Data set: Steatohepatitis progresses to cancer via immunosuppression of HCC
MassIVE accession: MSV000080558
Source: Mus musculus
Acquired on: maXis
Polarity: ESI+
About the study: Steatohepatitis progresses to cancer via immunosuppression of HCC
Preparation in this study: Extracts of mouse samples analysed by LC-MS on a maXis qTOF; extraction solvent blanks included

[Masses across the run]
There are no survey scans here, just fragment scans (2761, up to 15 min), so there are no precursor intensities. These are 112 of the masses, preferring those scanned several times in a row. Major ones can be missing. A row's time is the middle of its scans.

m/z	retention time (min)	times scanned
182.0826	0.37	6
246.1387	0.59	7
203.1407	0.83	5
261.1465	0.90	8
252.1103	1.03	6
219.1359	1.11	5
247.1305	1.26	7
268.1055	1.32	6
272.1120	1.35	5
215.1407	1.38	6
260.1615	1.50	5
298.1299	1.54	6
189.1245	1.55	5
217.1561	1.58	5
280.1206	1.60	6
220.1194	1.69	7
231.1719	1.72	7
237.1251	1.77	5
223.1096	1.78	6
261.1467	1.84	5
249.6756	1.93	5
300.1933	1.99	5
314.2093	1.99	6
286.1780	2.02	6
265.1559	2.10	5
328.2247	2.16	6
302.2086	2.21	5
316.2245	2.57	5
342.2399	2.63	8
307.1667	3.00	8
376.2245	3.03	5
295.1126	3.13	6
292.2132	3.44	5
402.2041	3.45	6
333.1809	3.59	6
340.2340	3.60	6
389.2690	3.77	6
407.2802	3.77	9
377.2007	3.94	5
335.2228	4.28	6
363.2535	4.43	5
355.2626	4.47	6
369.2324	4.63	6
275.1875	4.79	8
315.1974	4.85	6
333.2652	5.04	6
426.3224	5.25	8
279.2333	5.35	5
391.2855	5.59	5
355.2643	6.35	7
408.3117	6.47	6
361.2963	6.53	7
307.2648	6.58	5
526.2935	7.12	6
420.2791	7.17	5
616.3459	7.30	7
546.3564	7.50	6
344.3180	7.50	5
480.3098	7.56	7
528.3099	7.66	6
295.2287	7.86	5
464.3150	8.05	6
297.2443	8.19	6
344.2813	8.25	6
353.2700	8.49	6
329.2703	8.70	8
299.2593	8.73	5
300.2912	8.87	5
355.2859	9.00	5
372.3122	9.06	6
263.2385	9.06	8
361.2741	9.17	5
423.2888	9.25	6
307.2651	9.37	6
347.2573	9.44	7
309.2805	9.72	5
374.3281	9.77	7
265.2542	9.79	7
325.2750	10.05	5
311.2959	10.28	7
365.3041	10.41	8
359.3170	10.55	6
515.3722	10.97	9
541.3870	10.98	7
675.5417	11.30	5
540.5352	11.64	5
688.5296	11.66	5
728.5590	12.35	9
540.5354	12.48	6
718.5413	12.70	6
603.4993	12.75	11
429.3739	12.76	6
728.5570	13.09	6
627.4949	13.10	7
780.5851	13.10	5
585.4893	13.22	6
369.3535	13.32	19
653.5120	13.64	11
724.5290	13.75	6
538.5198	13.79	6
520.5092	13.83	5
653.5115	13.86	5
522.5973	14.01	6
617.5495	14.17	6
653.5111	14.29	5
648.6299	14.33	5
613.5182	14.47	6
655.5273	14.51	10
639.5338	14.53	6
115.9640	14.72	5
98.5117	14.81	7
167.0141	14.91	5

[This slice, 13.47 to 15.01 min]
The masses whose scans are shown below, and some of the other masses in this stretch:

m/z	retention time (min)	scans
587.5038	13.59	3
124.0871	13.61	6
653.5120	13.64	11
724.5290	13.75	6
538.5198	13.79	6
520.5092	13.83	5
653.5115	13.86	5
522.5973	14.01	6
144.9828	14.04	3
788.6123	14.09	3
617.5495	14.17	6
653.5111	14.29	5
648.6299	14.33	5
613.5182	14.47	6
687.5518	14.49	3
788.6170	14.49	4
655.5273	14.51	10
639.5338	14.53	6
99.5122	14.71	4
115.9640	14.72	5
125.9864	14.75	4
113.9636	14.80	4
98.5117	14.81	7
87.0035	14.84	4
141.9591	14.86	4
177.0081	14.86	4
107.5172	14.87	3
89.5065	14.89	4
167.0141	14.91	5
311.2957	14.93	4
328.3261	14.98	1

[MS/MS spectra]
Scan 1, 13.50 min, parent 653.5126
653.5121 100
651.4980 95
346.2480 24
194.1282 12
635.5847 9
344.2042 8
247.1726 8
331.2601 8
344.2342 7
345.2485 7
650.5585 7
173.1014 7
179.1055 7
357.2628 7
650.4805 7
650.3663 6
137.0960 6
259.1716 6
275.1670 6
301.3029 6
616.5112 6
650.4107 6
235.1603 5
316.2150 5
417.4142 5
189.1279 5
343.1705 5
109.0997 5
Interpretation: Best ion formula, uncertain: C40H70NaO5+. Another ion of the same compound would help confirm this.

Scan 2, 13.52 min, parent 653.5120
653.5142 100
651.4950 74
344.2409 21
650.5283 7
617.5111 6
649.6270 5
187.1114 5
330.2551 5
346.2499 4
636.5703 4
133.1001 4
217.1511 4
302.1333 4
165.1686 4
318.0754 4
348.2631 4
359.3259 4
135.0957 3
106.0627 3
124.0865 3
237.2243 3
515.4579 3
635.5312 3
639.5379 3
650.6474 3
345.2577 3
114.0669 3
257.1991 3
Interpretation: Best ion formula, uncertain: C40H70NaO5+. Another ion of the same compound would help confirm this.

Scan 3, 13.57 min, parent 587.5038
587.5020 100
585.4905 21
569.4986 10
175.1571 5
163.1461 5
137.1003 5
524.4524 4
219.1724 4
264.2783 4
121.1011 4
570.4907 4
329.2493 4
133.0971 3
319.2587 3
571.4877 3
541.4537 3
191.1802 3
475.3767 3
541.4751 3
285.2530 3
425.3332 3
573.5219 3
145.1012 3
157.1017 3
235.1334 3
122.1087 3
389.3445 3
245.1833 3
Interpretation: Best ion formula, uncertain: C38H67O4+. A better scan would help confirm this.

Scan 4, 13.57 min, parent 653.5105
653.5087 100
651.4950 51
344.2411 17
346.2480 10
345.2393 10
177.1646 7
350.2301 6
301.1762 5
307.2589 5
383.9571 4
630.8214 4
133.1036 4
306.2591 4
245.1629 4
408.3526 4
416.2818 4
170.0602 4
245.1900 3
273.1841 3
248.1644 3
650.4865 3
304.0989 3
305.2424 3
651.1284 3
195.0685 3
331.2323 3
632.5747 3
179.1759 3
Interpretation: Best ion formula, uncertain: C40H70NaO5+. Another ion of the same compound would help confirm this.

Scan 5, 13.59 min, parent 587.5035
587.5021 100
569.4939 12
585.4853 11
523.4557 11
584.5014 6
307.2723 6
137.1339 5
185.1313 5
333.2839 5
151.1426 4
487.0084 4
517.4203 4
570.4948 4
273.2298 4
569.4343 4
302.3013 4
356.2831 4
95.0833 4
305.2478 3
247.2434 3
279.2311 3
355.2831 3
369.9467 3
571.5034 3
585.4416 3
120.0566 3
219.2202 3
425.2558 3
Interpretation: Best ion formula, uncertain: C38H67O4+. A better scan would help confirm this.

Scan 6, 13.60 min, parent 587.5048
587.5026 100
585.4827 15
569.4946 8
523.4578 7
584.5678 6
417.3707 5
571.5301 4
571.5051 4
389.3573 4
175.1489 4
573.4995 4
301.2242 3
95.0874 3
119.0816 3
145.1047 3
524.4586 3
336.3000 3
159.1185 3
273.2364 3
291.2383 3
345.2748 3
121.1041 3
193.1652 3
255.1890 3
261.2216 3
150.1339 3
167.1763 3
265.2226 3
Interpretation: Best ion formula, uncertain: C38H67O4+. A better scan would help confirm this.

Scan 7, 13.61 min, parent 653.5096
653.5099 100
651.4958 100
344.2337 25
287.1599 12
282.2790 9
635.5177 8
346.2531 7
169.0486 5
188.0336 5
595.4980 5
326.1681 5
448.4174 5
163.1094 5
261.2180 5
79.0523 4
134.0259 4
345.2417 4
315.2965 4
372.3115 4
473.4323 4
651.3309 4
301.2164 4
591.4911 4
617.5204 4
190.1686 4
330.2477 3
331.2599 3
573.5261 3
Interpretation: Best ion formula, uncertain: C40H70NaO5+. Another ion of the same compound would help confirm this.

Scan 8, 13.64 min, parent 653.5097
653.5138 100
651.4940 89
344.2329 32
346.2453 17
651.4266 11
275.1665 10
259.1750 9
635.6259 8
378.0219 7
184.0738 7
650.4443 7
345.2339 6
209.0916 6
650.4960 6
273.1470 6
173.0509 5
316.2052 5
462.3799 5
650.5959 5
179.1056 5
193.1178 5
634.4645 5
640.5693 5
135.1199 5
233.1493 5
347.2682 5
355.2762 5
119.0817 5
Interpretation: Best ion formula, uncertain: C40H70NaO5+. Another ion of the same compound would help confirm this.

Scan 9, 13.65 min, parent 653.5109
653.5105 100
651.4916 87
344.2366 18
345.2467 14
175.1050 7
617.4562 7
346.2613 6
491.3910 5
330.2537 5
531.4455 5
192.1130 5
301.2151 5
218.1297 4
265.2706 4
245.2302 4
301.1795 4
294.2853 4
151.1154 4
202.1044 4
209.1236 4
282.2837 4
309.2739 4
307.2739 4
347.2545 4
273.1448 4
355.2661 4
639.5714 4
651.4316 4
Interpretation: Best ion formula, uncertain: C40H70NaO5+. Another ion of the same compound would help confirm this.

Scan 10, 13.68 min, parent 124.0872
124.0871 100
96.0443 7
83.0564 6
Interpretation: Best ion formula, uncertain: C6H10N3+. A better scan would help confirm this.

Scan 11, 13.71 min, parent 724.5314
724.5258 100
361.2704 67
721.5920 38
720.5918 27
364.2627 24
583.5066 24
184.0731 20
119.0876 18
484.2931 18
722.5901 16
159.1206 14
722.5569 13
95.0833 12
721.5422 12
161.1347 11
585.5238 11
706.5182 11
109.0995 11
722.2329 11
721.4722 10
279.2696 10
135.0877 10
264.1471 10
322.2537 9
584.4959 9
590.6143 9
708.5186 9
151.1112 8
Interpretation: Best ion formula, uncertain: C41H75NO7P+.

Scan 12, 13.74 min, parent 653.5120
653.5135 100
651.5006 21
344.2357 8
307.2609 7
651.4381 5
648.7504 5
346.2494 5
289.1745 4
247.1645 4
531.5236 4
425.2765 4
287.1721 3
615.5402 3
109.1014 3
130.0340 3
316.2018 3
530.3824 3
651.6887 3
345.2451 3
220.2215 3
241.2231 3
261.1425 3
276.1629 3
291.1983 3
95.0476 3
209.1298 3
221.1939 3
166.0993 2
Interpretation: Best ion formula, uncertain: C40H70NaO5+. Another ion of the same compound would help confirm this.

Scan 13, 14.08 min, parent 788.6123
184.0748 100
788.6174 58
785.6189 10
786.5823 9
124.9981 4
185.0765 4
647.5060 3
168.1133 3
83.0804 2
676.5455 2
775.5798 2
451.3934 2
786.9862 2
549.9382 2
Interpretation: Ion C44H87NO8P+, likely [M+H]+ of C44H86NO8P; structure open. Likely class: Glycerophospholipids. A better scan would help confirm this.
Annotated peaks:
  m/z 184.0748 C5H15NO4P+
  m/z 788.6174 precursor

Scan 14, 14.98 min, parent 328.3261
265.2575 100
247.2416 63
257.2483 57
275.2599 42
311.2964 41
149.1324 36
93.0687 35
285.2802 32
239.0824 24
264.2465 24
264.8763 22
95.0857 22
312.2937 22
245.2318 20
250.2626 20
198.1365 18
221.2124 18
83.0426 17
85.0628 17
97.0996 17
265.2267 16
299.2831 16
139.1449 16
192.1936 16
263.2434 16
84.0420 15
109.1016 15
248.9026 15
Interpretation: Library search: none. No formula scored well. By mass alone: 109.1016 C8H13+, 95.0857 C7H11+.

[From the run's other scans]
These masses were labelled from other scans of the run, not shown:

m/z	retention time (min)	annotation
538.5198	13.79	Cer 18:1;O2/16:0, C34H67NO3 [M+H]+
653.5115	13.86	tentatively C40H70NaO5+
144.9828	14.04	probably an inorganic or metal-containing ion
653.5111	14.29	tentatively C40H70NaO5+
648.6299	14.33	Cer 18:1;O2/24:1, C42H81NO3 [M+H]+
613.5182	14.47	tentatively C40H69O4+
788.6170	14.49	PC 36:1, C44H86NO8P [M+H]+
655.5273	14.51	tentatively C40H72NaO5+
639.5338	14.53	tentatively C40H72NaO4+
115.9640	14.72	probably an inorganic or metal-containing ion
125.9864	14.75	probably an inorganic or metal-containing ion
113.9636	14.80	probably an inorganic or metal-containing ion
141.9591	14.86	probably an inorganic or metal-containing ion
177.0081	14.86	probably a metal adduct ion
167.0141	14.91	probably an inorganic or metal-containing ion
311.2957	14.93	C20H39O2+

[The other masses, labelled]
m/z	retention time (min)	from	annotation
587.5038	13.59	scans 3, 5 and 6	tentatively C38H67O4+
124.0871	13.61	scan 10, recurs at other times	tentatively C6H10N3+ (perhaps background, or a peak's tail)
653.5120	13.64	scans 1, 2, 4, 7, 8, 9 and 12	tentatively C40H70NaO5+
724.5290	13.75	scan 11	tentatively C41H75NO7P+
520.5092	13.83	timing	probably [M+H-H2O]+ of the molecule that gives 538.5198 (Cer 18:1;O2/16:0)
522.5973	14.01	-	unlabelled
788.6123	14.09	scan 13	probably C44H86NO8P [M+H]+
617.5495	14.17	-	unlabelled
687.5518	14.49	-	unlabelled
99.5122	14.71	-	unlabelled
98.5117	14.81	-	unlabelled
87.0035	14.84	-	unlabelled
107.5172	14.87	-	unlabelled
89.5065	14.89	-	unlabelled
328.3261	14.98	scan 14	unlabelled

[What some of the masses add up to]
- At 13.79 min, 2 masses probably come from one molecule, Cer 18:1;O2/16:0 (C34H67NO3): 538.5198 [M+H]+ and 520.5092 [M+H-H2O]+.